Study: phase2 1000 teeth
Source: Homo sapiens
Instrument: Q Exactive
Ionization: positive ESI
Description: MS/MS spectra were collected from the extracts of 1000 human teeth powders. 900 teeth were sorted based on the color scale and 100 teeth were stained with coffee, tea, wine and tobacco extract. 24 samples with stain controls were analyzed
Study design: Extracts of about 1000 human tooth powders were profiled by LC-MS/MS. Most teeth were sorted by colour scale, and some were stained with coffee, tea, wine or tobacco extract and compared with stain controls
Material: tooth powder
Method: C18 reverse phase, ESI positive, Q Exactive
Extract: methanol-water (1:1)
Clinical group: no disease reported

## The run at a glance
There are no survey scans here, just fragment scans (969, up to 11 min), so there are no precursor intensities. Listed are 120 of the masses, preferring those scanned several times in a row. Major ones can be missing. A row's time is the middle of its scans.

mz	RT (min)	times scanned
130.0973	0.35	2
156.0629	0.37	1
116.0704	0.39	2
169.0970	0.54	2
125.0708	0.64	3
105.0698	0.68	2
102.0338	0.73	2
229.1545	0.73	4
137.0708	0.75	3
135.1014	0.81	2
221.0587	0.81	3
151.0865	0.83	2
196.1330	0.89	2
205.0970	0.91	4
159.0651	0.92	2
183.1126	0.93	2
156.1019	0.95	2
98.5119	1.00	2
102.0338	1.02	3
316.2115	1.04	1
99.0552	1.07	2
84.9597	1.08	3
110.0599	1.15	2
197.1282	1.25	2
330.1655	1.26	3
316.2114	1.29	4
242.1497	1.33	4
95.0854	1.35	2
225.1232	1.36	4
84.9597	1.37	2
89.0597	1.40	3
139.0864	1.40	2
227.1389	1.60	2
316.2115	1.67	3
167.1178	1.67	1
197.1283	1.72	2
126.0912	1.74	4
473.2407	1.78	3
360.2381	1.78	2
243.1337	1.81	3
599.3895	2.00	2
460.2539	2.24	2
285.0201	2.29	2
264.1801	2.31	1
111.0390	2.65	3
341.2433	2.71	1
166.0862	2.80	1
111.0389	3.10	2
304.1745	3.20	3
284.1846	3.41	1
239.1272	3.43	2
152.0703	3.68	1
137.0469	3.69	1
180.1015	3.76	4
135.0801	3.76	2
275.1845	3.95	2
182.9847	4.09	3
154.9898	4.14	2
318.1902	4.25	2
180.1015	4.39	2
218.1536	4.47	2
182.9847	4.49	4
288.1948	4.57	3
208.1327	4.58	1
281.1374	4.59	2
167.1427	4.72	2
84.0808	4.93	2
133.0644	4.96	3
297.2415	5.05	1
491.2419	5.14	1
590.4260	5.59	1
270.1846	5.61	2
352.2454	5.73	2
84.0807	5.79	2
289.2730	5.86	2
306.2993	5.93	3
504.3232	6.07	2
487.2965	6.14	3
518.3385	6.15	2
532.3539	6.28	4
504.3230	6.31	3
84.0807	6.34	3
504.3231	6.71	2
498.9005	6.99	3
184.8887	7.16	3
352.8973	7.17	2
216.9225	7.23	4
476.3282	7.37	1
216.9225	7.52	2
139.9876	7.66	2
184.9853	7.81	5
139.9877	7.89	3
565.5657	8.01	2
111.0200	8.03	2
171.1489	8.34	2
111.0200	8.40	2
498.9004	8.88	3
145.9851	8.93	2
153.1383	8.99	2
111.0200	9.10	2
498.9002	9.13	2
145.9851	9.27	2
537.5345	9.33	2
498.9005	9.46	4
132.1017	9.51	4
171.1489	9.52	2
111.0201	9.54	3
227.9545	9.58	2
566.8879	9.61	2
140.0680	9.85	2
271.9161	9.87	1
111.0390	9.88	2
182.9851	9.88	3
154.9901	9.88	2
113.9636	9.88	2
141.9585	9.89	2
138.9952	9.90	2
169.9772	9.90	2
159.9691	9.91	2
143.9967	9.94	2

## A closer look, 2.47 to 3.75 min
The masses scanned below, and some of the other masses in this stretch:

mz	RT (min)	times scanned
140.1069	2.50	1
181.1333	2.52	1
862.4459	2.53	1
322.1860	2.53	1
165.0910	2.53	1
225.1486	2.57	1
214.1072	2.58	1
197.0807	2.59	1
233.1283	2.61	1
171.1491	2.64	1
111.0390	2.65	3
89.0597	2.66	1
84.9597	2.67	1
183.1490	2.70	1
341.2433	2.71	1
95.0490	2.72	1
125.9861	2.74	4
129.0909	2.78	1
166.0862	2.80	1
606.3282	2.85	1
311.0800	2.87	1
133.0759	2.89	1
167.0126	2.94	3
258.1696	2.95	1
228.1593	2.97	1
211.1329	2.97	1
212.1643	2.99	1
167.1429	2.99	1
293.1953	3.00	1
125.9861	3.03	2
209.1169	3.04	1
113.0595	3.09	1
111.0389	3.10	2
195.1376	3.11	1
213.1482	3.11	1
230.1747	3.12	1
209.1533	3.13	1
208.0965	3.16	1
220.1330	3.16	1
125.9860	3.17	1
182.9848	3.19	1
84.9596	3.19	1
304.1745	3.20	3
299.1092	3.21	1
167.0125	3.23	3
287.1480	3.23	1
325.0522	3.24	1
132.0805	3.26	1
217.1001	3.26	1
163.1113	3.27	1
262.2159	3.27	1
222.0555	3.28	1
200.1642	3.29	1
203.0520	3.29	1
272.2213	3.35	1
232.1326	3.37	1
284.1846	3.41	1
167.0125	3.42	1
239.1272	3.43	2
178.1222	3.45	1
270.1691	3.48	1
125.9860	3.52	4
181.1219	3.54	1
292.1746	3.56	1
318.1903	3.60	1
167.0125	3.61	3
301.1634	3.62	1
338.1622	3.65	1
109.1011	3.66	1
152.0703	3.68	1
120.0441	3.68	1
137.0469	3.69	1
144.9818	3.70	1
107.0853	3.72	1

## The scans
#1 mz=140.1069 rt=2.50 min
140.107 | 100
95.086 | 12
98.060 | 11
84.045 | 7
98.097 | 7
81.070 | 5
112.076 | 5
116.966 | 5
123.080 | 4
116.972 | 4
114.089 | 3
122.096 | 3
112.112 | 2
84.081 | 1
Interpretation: The ion is C8H14NO+.
Fragment ions: 81.070 C6H9+ | 84.045 C4H6NO+ | 84.081 C5H10N+ | 95.086 C7H11+ | 98.060 C5H8NO+ | 98.097 C6H12N+ | 112.076 C6H10NO+ | 112.112 C7H14N+ | 122.096 C8H12N+ | 123.080 C8H11O+ | 140.107 C8H14NO+ precursor

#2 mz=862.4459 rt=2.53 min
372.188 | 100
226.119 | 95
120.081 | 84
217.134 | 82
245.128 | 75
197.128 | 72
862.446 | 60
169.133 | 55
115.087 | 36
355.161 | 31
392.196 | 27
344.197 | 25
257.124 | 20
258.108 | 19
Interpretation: Likely formula C43H59N9O10 ([M+H]+, ion C43H60N9O10+).
Fragment ions: 115.087 C5H11N2O+ | 120.081 C8H10N+ | 169.133 C9H17N2O+ | 197.128 C10H17N2O2+ | 217.134 C13H17N2O+ | 226.119 C10H16N3O3+ | 245.128 C14H17N2O2+ | 344.197 C19H26N3O3+ | 862.446 C43H60N9O10+ precursor
Structure candidates for C43H59N9O10 [M+H]+, most likely first: 21% CC(C)C(N)C(=O)N1CCCC1C(=O)NC(Cc1ccccc1)C(=O)NC(Cc1ccccc1)C(=O)N1CCCC1C(=O)NC(CCC(N)=O)C(=O)NC(CCC(N)=O)C(=O)O (in silico) | 79% not listed

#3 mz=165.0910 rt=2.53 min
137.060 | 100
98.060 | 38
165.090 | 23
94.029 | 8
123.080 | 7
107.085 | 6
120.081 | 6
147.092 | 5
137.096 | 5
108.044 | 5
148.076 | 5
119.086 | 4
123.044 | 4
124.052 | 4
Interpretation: The ion is C10H13O2+.
Fragment ions: 107.085 C8H11+ | 119.086 C9H11+ | 123.044 C7H7O2+ | 123.080 C8H11O+ | 137.060 C8H9O2+ | 137.096 C9H13O+ | 165.090 C10H13O2+ precursor
Structure candidates for C10H12O2 [M+H]+, most likely first: 24% 2-methyl-5-prop-2-enylbenzene-1,4-diol, C=CCc1cc(O)c(C)cc1O | 7% Thymoquinone, CC1=CC(=O)C(C(C)C)=CC1=O | 3% 2-Allyl-4-methoxyphenol, C=CCc1cc(OC)ccc1O | 66% not listed

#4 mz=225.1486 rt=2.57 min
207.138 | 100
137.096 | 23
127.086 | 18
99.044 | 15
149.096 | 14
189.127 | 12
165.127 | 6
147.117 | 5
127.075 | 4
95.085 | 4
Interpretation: Likely formula C13H20O3 ([M+H]+, ion C13H21O3+).
Fragment ions: 95.085 C7H11+ | 99.044 C5H7O2+ | 127.075 C7H11O2+ | 137.096 C9H13O+ | 147.117 C11H15+ | 149.096 C10H13O+ | 165.127 C11H17O+ | 189.127 C13H17O+ | 207.138 C13H19O2+

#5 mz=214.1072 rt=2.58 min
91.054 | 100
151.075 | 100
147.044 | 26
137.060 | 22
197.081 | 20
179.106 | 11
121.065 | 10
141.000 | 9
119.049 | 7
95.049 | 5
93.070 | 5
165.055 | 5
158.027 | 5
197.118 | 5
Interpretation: The ion is C10H16NO4+.
Fragment ions: 91.054 C7H7+ | 93.070 C7H9+ | 95.049 C6H7O+ | 119.049 C8H7O+ | 121.065 C8H9O+ | 137.060 C8H9O2+ | 147.044 C9H7O2+ | 151.075 C9H11O2+ | 165.055 C9H9O3+ | 197.081 C10H13O4+

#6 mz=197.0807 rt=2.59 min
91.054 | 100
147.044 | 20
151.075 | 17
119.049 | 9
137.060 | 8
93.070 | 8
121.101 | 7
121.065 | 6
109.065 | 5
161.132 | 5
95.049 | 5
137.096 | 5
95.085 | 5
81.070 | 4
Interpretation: The ion is C10H13O4+.
Fragment ions: 81.070 C6H9+ | 91.054 C7H7+ | 93.070 C7H9+ | 95.049 C6H7O+ | 95.085 C7H11+ | 109.065 C7H9O+ | 119.049 C8H7O+ | 121.065 C8H9O+ | 137.060 C8H9O2+ | 147.044 C9H7O2+ | 151.075 C9H11O2+

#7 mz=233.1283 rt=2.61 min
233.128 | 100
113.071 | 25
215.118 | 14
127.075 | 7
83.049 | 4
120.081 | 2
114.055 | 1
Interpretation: Likely formula C13H16N2O2 ([M+H]+, ion C13H17N2O2+).
Fragment ions: 83.049 C5H7O+ | 113.071 C5H9N2O+ | 114.055 C5H8NO2+ | 120.081 C8H10N+ | 127.075 C7H11O2+ | 215.118 C13H15N2O+ | 233.128 C13H17N2O2+ precursor

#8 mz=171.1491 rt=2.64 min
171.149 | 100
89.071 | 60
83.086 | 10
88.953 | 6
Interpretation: Likely formula C9H18N2O ([M+H]+, ion C9H19N2O+).
Fragment ions: 83.086 C6H11+ | 89.071 C3H9N2O+ | 171.149 C9H19N2O+ precursor
Structure candidates for C9H18N2O [M+H]+, most likely first: 14% 2-amino-N-cyclohexylpropanamide, CC(N)C(=O)NC1CCCCC1 | 6% 1-Cyclohexyl-3-ethylurea, CCNC(=O)NC1CCCCC1 | 80% not listed

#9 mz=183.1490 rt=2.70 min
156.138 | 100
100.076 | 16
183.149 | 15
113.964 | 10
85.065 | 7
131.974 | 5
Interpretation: Likely formula C10H18N2O ([M+H]+, ion C10H19N2O+).
Fragment ions: 85.065 C5H9O+ | 100.076 C5H10NO+ | 156.138 C9H18NO+ | 183.149 C10H19N2O+ precursor

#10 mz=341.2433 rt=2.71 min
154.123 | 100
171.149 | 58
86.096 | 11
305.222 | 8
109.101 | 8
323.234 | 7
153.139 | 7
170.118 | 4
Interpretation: Likely formula C18H32N2O4 ([M+H]+, ion C18H33N2O4+).
Fragment ions: 86.096 C5H12N+ | 109.101 C8H13+ | 153.139 C9H17N2+ | 154.123 C9H16NO+ | 170.118 C9H16NO2+ | 171.149 C9H19N2O+ | 305.222 C18H29N2O2+ | 323.234 C18H31N2O3+

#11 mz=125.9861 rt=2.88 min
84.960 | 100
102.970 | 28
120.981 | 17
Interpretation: Reads as calcium adduct ion (CaC3H4NO2+).

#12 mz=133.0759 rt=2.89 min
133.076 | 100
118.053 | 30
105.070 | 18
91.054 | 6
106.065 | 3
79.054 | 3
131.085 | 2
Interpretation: Likely formula C8H8N2 ([M+H]+, ion C8H9N2+).
Fragment ions: 79.054 C6H7+ | 91.054 C7H7+ | 106.065 C7H8N+ | 118.053 C7H6N2+• | 133.076 C8H9N2+ precursor

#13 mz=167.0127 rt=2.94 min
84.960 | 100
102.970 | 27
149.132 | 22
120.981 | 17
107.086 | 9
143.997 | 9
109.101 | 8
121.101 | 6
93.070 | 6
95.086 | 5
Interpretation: Reads as calcium adduct ion (CaC5H7N2O2+).

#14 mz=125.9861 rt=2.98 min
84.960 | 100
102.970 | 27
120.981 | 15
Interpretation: Reads as calcium adduct ion (CaC3H4NO2+).

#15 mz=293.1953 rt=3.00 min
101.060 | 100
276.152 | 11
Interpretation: Likely formula C14H28O6 ([M+H]+, ion C14H29O6+).
Fragment ions: 101.060 C5H9O2+
Structure candidates for C14H28O6 [M+H]+, most likely first: 5% CCC(=O)OCCOCCOCCOCCOC(C)C (in silico) | 4% CC(=O)OCC(C)OCC(C)OCC(C)OCC(C)O (in silico) | 3% CC(=O)OC(C)COC(C)COC(C)COC(C)CO (in silico) | 88% not listed

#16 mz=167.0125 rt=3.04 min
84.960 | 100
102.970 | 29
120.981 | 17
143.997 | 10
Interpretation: Reads as inorganic or metal-containing ion.

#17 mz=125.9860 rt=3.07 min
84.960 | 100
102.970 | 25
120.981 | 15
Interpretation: Reads as calcium adduct ion (CaC3H4NO2+).

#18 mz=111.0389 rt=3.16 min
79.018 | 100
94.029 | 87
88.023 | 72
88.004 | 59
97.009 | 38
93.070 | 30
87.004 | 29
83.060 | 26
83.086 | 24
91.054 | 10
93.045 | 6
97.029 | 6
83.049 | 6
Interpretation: No annotation.

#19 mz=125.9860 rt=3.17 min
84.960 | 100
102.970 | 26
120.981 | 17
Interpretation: Reads as calcium adduct ion (CaC3H4NO2+).

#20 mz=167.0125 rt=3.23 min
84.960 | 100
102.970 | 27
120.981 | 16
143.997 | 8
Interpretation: Reads as inorganic or metal-containing ion.

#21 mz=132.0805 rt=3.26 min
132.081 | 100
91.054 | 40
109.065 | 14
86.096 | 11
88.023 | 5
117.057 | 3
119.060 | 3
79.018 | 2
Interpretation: The ion is C9H10N+.
Fragment ions: 91.054 C7H7+ | 132.081 C9H10N+ precursor

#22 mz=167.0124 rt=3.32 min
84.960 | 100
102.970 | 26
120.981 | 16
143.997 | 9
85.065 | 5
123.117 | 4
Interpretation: Reads as inorganic or metal-containing ion.

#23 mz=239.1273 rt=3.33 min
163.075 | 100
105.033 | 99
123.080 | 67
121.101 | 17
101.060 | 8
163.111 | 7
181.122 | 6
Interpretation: Likely formula C13H18O4 ([M+H]+, ion C13H19O4+). A better scan would help confirm this.
Fragment ions: 101.060 C5H9O2+ | 105.033 C7H5O+ | 121.101 C9H13+ | 123.080 C8H11O+ | 163.075 C10H11O2+ | 163.111 C11H15O+ | 181.122 C11H17O2+

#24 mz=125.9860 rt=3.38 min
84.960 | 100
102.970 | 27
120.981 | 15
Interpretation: Reads as calcium adduct ion (CaC3H4NO2+).

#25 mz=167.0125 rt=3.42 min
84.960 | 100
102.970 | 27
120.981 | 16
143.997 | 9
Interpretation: Reads as inorganic or metal-containing ion.

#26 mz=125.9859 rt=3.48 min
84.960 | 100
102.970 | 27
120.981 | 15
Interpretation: Reads as calcium adduct ion (CaC3H4NO2+).

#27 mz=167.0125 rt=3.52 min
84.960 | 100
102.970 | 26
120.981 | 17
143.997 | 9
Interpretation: Reads as inorganic or metal-containing ion.

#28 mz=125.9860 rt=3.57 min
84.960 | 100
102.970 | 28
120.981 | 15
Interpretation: Reads as calcium adduct ion (CaC3H4NO2+).

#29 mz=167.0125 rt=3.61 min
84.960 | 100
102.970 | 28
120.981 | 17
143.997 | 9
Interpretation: Reads as inorganic or metal-containing ion.

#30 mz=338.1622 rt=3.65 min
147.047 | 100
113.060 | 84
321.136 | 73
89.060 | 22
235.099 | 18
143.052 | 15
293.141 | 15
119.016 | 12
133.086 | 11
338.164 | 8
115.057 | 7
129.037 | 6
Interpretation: The ion is C14H28NO6S+.
Fragment ions: 89.060 C4H9O2+ | 113.060 C6H9O2+ | 115.057 C6H11S+ | 119.016 C4H7O2S+ | 129.037 C6H9OS+ | 133.086 C6H13O3+ | 143.052 C7H11OS+ | 147.047 C6H11O2S+ | 235.099 C10H19O4S+ | 293.141 C13H25O5S+ | 321.136 C14H25O6S+ | 338.164 C14H28NO6S+ precursor

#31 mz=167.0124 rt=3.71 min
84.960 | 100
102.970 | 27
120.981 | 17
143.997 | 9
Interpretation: Reads as inorganic or metal-containing ion.

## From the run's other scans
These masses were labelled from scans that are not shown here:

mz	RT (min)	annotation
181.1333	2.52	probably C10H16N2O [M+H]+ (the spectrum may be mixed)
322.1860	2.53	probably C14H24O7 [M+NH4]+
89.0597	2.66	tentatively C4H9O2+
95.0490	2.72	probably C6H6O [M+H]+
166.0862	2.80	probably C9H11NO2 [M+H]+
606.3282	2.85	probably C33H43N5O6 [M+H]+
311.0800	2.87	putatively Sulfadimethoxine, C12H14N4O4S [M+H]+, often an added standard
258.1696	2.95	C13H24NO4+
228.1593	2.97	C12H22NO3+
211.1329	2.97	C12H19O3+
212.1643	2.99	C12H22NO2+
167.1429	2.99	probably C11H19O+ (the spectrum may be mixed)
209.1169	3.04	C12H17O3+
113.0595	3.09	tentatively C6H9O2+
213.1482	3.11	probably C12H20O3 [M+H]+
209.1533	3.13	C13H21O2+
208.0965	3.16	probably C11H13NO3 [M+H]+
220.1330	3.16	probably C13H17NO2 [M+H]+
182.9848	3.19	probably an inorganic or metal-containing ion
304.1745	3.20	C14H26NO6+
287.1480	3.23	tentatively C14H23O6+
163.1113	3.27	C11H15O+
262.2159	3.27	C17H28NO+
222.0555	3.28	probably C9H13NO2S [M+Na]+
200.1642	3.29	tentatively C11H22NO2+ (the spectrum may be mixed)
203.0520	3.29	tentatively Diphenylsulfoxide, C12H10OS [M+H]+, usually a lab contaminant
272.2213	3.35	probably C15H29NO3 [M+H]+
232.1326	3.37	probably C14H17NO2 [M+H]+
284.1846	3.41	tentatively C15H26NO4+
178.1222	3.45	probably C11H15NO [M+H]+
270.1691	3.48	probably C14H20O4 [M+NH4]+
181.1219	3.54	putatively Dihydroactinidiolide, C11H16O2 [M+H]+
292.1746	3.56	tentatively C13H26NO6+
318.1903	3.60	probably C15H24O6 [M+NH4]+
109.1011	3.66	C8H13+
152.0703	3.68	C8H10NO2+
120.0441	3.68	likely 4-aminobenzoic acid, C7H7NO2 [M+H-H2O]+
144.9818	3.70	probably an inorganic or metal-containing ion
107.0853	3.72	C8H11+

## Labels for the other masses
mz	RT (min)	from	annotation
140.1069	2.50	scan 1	C8H14NO+
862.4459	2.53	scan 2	probably C43H59N9O10 [M+H]+
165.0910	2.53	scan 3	C10H13O2+
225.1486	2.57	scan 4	probably C13H20O3 [M+H]+
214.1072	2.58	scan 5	C10H16NO4+
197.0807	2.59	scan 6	C10H13O4+
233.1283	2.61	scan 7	probably C13H16N2O2 [M+H]+
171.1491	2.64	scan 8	probably C9H18N2O [M+H]+
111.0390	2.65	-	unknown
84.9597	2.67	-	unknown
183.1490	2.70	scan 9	probably C10H18N2O [M+H]+
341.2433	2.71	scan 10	probably C18H32N2O4 [M+H]+
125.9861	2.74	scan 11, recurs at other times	probably a calcium adduct ion (perhaps background, or a peak's tail)
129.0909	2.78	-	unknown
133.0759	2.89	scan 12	probably C8H8N2 [M+H]+
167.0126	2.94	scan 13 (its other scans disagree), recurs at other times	probably a calcium adduct ion (perhaps background, or a peak's tail)
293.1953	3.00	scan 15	probably C14H28O6 [M+H]+
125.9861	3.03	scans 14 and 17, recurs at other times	probably a calcium adduct ion (perhaps background, or a peak's tail)
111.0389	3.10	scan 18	unknown
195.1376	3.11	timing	probably [M+H-H2O]+ of the molecule that gives 213.1482 (C12H20O3)
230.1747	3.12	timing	probably [M+NH4]+ of the molecule that gives 213.1482 (C12H20O3)
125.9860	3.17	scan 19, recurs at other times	probably a calcium adduct ion (perhaps background, or a peak's tail)
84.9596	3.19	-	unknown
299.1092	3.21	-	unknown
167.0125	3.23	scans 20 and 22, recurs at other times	probably an inorganic or metal-containing ion (perhaps background, or a peak's tail)
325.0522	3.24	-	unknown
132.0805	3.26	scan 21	C9H10N+
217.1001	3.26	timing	probably [M+NH4]+ of the molecule that gives 222.0555 (C9H13NO2S)
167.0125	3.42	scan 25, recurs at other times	probably an inorganic or metal-containing ion (perhaps background, or a peak's tail)
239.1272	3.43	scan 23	probably C13H18O4 [M+H]+
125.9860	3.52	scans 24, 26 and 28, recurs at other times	probably a calcium adduct ion (perhaps background, or a peak's tail)
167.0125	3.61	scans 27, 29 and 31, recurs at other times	probably an inorganic or metal-containing ion (perhaps background, or a peak's tail)
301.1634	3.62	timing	probably [M+H]+ of the molecule that gives 318.1903 (C15H24O6)
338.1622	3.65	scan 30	C14H28NO6S+
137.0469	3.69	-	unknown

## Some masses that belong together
- At 3.11 min, 3 masses probably come from one molecule, C12H20O3: 213.1482 [M+H]+, 230.1747 [M+NH4]+ and 195.1376 [M+H-H2O]+.
- At 3.28 min, 2 masses probably come from one molecule, C9H13NO2S: 222.0555 [M+Na]+ and 217.1001 [M+NH4]+.
- At 3.60 min, 2 masses probably come from one molecule, C15H24O6: 318.1903 [M+NH4]+ and 301.1634 [M+H]+.